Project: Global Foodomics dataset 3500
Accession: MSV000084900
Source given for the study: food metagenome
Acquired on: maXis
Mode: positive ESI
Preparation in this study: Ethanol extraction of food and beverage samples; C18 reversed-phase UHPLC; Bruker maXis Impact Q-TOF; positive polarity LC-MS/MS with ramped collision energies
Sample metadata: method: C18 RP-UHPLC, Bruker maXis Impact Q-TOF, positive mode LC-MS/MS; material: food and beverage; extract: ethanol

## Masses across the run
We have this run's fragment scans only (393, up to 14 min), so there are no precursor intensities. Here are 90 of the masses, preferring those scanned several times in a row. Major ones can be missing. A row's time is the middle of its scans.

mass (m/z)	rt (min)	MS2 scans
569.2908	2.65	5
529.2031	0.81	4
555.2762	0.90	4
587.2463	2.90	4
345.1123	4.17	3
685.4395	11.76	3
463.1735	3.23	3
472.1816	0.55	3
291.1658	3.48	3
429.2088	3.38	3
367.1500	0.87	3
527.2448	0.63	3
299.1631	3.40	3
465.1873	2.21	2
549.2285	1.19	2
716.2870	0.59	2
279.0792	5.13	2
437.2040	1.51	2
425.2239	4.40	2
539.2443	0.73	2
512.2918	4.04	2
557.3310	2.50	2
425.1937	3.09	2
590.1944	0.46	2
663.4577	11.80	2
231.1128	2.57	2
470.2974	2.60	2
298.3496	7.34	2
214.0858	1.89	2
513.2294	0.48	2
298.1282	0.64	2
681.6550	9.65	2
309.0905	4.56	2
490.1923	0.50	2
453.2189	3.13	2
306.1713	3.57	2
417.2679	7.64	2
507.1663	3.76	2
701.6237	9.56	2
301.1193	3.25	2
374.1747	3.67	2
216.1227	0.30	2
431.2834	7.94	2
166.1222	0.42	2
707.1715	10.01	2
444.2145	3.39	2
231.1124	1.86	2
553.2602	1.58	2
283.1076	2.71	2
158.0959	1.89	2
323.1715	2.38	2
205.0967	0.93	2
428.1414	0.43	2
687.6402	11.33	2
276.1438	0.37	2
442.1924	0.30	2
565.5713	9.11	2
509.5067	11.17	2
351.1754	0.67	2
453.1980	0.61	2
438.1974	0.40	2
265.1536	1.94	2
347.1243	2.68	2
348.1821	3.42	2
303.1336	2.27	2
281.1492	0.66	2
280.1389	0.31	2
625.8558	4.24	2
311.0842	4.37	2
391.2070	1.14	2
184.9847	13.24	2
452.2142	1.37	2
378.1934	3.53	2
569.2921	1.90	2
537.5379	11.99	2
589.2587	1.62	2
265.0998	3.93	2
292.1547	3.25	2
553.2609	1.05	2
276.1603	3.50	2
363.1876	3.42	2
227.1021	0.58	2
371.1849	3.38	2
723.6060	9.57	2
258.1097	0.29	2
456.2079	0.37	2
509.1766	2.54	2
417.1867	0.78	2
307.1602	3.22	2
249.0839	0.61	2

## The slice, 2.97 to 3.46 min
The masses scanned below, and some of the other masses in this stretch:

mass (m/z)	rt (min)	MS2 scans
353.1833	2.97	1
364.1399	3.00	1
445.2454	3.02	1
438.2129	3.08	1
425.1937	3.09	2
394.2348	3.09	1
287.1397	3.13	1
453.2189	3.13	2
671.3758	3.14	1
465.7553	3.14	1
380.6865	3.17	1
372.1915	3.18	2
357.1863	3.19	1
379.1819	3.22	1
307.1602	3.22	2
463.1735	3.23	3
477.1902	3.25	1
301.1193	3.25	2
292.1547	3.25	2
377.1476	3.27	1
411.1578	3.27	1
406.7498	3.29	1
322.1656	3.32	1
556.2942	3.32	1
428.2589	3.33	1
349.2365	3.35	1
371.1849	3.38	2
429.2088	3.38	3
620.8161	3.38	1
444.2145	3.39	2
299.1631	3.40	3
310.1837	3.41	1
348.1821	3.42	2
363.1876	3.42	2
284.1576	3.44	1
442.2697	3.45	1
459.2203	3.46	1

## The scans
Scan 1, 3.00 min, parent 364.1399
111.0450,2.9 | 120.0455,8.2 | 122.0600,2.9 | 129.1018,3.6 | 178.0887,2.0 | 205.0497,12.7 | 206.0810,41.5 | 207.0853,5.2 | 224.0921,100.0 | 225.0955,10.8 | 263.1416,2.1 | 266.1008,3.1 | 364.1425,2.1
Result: Tentative composition C18H22NO7+.
Peak formulas, by exact mass:
- m/z 120.0455 C7H6NO+
- m/z 205.0497 C11H9O4+
- m/z 206.0810 C11H12NO3+
- m/z 224.0921 C11H14NO4+
- m/z 364.1425 C18H22NO7+ precursor

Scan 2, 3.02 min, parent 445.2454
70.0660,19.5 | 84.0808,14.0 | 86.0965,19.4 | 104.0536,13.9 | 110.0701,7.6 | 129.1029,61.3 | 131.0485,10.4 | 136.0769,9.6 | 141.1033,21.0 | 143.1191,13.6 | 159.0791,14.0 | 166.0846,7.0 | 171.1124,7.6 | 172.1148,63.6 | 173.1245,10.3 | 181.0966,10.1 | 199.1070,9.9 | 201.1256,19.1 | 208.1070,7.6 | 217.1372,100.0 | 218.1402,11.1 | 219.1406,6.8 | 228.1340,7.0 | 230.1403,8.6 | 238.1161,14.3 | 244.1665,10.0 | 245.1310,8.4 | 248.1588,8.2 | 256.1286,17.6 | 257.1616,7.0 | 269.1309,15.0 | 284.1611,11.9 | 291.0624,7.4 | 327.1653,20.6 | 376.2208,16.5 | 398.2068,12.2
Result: Low-mass fragments fit 143.1191 C7H15N2O+, 141.1033 C7H13N2O+, 136.0769 C8H10NO+, 129.1029 C6H13N2O+, 86.0965 C5H12N+, 84.0808 C5H10N+, 70.0660 C4H8N+. Often a marker: 86.0965 (leucine or isoleucine immonium), 70.0660 (proline immonium); isomers are possible. No confident formula. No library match.

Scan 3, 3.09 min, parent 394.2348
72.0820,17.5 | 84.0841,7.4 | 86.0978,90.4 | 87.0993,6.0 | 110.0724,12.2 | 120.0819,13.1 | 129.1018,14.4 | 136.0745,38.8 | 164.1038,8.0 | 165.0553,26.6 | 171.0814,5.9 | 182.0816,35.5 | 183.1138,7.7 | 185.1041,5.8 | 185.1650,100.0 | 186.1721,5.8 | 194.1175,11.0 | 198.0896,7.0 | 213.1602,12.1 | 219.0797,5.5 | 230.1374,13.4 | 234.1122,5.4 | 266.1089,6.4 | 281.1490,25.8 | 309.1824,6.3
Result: Likely formula C20H31N3O5 ([M+H]+, ion C20H32N3O5+).
Structure candidates for C20H31N3O5 [M+H]+, most likely first:
- 6% Ile-Val-Tyr, CCC(C)C(N)C(=O)NC(C(=O)NC(Cc1ccc(O)cc1)C(=O)O)C(C)C
- 5% Val-Ile-Tyr, CCC(C)C(NC(=O)C(N)C(C)C)C(=O)NC(Cc1ccc(O)cc1)C(=O)O
- 89% not listed
Peak formulas, by exact mass:
- m/z 72.0820 C4H10N+
- m/z 120.0819 C8H10N+
- m/z 129.1018 C6H13N2O+
- m/z 136.0745 C8H10NO+
- m/z 164.1038 C5H14N3O3+
- m/z 165.0553 C9H9O3+
- m/z 171.0814 C12H11O+
- m/z 182.0816 C9H12NO3+
- m/z 183.1138 C9H15N2O2+
- m/z 185.1650 C10H21N2O+
- m/z 194.1175 C11H16NO2+
- m/z 213.1602 C11H21N2O2+
- m/z 230.1374 C11H20NO4+
- m/z 234.1122 C13H16NO3+
- m/z 281.1490 C14H21N2O4+
- m/z 309.1824 C16H25N2O4+

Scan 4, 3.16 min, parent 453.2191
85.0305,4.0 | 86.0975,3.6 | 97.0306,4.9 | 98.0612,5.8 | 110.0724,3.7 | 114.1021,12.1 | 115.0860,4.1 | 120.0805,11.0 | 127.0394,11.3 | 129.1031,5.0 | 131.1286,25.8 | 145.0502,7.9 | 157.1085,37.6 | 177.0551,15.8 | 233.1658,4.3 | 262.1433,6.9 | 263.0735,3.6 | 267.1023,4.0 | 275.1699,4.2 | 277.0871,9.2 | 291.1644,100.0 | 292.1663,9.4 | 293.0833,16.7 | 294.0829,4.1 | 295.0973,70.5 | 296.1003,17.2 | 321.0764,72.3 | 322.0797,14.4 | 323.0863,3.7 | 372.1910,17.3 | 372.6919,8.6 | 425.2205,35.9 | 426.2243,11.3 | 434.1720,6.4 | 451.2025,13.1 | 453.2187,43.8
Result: Losses from the precursor: C6H10O5 to 291.1644. Low-mass fragments fit 131.1286 C5H15N4+, 129.1031 C6H13N2O+, 120.0805 C8H10N+, 98.0612 C5H8NO+. No confident formula. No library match.

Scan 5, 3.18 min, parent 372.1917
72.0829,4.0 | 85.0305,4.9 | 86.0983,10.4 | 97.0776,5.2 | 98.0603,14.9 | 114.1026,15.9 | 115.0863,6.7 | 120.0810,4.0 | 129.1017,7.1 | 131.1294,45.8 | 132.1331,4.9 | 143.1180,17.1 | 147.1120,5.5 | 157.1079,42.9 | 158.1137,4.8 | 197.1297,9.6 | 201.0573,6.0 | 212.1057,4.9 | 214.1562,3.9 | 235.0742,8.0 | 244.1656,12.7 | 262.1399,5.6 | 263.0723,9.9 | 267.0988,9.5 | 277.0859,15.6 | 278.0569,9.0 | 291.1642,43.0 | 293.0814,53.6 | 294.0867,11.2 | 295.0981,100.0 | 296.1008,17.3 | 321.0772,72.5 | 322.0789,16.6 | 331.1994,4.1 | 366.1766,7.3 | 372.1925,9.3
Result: Low-mass fragments fit 147.1120 C6H15N2O2+, 131.1294 C5H15N4+, 115.0863 C5H11N2O+. No confident formula. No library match.

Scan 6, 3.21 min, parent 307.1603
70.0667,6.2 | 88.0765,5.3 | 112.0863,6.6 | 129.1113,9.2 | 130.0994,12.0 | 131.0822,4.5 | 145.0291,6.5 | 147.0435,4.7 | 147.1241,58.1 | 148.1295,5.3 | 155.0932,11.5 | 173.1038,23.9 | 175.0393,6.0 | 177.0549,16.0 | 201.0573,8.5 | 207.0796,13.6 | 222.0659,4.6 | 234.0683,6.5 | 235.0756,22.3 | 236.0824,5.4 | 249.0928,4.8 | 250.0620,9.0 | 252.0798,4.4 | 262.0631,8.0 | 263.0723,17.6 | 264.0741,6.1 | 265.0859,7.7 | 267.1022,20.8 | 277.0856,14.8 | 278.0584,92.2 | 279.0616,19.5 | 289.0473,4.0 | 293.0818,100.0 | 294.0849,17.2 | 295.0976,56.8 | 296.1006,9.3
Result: Likely metal adduct ion.

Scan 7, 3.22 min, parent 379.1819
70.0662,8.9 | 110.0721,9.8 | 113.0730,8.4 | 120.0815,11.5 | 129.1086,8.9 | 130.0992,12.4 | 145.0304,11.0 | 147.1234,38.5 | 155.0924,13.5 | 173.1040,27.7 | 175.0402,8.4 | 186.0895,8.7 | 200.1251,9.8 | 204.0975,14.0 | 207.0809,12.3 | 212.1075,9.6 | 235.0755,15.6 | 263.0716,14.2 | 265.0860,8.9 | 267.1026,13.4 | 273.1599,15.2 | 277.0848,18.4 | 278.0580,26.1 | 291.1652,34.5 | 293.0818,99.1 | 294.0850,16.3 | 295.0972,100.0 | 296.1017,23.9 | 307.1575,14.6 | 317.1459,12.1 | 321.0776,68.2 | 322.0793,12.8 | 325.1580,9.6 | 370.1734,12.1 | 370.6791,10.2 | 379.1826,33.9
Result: Low-mass fragments fit 147.1234 C5H15N4O+, 120.0815 C8H10N+, 70.0662 C4H8N+. No confident formula. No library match.

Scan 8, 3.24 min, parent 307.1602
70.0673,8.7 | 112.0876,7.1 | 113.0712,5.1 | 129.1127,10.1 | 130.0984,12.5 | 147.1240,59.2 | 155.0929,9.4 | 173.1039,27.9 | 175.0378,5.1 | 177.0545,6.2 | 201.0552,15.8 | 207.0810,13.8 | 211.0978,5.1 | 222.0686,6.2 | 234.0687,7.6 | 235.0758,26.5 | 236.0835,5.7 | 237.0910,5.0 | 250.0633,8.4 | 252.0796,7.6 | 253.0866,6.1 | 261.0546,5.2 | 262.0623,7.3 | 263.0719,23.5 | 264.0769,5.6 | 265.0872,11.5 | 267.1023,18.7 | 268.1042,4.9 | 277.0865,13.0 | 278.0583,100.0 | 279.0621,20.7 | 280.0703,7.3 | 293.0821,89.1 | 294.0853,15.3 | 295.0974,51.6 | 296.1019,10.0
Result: Likely metal adduct ion.

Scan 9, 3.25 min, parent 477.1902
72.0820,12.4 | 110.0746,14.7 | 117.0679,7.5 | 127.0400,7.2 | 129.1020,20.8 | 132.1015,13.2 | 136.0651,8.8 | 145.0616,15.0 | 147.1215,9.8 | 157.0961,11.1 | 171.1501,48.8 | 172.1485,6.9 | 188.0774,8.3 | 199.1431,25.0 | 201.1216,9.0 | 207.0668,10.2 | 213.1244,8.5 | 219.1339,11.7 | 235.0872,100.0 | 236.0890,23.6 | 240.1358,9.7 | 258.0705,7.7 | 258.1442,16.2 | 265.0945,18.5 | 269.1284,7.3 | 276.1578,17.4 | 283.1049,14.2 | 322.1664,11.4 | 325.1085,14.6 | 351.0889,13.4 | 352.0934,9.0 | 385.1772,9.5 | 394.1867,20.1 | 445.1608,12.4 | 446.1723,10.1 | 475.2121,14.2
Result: Low-mass fragments fit 171.1501 C9H19N2O+, 72.0820 C4H10N+. No confident formula. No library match.

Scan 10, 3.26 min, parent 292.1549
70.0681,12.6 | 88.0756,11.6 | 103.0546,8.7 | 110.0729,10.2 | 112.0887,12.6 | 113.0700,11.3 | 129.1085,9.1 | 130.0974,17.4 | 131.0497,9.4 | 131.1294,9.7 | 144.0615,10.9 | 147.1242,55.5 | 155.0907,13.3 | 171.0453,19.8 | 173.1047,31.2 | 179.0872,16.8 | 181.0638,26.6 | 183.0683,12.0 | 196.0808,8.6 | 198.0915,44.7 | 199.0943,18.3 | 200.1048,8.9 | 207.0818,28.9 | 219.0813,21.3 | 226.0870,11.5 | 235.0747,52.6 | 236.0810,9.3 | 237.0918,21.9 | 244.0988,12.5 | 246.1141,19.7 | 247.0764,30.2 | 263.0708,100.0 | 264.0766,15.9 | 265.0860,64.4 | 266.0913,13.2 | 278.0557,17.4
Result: Tentative composition C16H22NO4+. A better scan would help confirm this. Much of the strong signal is not assigned to this ion.

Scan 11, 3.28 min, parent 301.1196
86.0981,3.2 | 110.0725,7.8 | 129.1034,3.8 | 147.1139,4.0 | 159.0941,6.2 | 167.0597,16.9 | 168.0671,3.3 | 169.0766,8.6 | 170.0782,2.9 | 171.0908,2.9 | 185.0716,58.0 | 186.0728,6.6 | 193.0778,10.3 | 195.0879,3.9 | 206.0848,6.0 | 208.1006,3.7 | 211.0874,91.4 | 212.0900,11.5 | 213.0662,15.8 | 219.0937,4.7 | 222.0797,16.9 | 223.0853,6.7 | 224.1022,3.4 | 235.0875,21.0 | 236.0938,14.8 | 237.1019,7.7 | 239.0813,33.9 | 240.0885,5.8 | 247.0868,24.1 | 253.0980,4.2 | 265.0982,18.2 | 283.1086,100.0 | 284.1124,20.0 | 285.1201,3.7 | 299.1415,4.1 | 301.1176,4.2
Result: [M+H]+ of C16H16N2O4; best candidate, uncertain: 3,4,5-trihydroxy-1-(9H-pyrido[3,4-b]indol-1-yl)pentan-1-one, O=C(CC(O)C(O)CO)c1nccc2c1[nH]c1ccccc12. Likely class: Harmala alkaloids.
Structure candidates for C16H16N2O4 [M+H]+, most likely first:
- 53% 3,4,5-trihydroxy-1-(9H-pyrido[3,4-b]indol-1-yl)pentan-1-one, O=C(CC(O)C(O)CO)c1nccc2c1[nH]c1ccccc12
- 47% not listed
Peak formulas, by exact mass:
- m/z 167.0597 C11H7N2+
- m/z 169.0766 C11H9N2+
- m/z 185.0716 C11H9N2O+
- m/z 211.0874 C13H11N2O+
- m/z 213.0662 C12H9N2O2+
- m/z 222.0797 C14H10N2O+•
- m/z 235.0875 C15H11N2O+
- m/z 236.0938 C15H12N2O+•
- m/z 237.1019 C15H13N2O+
- m/z 239.0813 C14H11N2O2+
- m/z 247.0868 C16H11N2O+
- m/z 253.0980 C15H13N2O2+
- m/z 265.0982 C16H13N2O2+
- m/z 283.1086 C16H15N2O3+
- m/z 301.1176 C16H17N2O4+ precursor

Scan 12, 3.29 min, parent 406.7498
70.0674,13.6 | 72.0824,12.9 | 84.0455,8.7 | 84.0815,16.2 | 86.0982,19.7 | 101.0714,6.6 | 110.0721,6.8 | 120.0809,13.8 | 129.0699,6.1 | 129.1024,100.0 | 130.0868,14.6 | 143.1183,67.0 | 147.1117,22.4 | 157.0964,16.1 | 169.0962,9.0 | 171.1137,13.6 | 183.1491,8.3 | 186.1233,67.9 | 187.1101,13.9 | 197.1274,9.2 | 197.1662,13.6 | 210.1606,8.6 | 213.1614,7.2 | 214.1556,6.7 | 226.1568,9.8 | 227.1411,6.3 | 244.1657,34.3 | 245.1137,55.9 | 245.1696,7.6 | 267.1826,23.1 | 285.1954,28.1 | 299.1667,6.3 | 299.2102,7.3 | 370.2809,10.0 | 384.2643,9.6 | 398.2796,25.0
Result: Low-mass fragments fit 147.1117 C6H15N2O2+, 129.0699 C10H9+, 120.0809 C8H10N+, 101.0714 C4H9N2O+, 84.0815 C5H10N+, 84.0455 C4H6NO+. Often a marker: 84.0815 (lysine or pipecolate immonium); isomers are possible. No confident formula. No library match.

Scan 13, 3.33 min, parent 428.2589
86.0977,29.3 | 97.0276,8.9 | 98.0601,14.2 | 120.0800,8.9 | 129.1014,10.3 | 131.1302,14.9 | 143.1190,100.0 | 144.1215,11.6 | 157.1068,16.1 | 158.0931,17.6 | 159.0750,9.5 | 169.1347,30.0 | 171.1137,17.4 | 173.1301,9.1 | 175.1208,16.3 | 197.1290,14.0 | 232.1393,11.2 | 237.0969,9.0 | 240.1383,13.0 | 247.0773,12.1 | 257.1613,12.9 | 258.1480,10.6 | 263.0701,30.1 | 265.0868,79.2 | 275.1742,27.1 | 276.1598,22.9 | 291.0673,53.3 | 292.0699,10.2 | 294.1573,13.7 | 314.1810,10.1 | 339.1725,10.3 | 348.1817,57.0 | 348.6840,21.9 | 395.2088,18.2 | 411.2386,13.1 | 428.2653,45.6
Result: Low-mass fragments fit 169.1347 C9H17N2O+, 143.1190 C7H15N2O+, 131.1302 C5H15N4+. No confident formula. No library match.

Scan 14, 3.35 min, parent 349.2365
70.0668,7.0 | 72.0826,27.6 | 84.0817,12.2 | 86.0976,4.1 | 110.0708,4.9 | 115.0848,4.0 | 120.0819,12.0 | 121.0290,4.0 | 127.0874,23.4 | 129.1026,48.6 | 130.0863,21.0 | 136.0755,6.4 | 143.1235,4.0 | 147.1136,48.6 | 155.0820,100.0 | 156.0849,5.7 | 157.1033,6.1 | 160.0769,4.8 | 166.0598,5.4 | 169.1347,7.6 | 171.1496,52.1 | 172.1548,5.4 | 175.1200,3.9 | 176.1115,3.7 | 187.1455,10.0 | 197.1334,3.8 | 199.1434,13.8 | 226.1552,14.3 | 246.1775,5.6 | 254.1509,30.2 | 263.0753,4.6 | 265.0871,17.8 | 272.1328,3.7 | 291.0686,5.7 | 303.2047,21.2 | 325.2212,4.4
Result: Low-mass fragments fit 169.1347 C9H17N2O+, 127.0874 C6H11N2O+, 120.0819 C8H10N+, 84.0817 C5H10N+. No confident formula. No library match.

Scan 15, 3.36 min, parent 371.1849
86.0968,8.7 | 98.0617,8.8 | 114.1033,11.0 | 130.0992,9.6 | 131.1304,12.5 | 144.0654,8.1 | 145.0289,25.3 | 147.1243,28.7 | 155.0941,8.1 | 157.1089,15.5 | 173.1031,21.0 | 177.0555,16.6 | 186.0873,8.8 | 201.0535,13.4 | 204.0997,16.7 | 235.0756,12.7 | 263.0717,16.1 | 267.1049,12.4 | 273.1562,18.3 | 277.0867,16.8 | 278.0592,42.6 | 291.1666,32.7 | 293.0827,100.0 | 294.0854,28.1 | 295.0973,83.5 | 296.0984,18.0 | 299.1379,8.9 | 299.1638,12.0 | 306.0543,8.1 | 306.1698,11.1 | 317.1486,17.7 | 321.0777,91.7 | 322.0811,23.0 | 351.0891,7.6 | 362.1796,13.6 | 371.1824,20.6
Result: Low-mass fragments fit 147.1243 C5H15N4O+, 144.0654 C6H10NO3+, 86.0968 C5H12N+. No confident formula. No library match.

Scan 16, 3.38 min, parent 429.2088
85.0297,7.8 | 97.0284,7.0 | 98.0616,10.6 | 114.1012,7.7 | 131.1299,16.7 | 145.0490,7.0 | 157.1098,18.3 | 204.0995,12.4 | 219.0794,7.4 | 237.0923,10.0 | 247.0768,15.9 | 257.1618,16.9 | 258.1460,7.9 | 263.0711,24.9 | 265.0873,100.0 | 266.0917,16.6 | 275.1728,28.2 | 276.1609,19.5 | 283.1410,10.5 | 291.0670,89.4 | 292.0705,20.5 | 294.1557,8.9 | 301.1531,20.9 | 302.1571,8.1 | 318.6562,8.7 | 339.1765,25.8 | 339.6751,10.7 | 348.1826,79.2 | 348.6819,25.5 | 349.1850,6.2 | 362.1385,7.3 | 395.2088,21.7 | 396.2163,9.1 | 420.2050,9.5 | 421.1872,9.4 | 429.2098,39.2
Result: Tentative composition C19H34NaO9+. A better scan would help confirm this.

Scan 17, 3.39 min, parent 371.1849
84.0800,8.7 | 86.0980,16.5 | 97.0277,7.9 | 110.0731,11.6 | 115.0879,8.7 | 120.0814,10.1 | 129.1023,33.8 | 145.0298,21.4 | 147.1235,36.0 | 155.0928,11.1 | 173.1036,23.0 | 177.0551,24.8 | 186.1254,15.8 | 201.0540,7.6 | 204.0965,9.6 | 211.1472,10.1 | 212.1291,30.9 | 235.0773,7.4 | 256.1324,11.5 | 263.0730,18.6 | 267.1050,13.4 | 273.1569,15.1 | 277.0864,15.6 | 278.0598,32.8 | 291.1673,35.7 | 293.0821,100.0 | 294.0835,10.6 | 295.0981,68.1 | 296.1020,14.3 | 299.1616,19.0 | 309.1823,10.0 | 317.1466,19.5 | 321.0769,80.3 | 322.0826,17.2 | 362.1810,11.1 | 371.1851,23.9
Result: Low-mass fragments fit 147.1235 C5H15N4O+, 120.0814 C8H10N+, 84.0800 C5H10N+. No confident formula. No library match.

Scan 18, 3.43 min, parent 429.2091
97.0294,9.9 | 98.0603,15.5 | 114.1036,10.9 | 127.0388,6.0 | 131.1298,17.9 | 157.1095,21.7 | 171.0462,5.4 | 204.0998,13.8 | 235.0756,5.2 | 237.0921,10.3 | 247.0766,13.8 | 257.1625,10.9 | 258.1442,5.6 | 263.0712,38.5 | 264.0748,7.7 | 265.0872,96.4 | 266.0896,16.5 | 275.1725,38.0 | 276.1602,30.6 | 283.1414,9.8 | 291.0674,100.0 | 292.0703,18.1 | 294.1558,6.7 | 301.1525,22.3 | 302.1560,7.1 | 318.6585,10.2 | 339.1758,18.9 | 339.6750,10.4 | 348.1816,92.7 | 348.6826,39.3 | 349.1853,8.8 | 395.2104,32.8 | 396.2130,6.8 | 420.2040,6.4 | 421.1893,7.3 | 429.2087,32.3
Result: Tentative composition C19H34NaO9+. A better scan would help confirm this.

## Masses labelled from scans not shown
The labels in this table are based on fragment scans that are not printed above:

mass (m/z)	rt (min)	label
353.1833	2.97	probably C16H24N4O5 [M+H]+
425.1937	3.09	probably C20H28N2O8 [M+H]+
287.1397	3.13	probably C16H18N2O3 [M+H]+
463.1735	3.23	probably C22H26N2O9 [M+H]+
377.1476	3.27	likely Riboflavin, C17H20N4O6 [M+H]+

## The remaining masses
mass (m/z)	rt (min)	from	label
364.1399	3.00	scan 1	tentatively C18H22NO7+
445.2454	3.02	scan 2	unknown
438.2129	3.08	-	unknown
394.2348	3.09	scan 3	probably C20H31N3O5 [M+H]+
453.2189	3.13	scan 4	unknown
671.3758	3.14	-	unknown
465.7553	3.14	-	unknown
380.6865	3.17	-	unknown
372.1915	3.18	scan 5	unknown
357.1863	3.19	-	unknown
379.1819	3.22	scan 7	unknown
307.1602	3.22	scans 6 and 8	probably a metal adduct ion
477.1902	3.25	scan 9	unknown
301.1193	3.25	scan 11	tentatively 3,4,5-trihydroxy-1-(9H-pyrido[3,4-b]indol-1-yl)pentan-1-one, C16H16N2O4 [M+H]+
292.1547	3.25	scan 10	tentatively C16H22NO4+ (the spectrum may be mixed)
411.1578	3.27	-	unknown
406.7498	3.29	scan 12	unknown
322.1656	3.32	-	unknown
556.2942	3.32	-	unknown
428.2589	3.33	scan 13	unknown
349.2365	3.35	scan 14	unknown
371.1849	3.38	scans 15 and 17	unknown
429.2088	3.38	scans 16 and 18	tentatively C19H34NaO9+
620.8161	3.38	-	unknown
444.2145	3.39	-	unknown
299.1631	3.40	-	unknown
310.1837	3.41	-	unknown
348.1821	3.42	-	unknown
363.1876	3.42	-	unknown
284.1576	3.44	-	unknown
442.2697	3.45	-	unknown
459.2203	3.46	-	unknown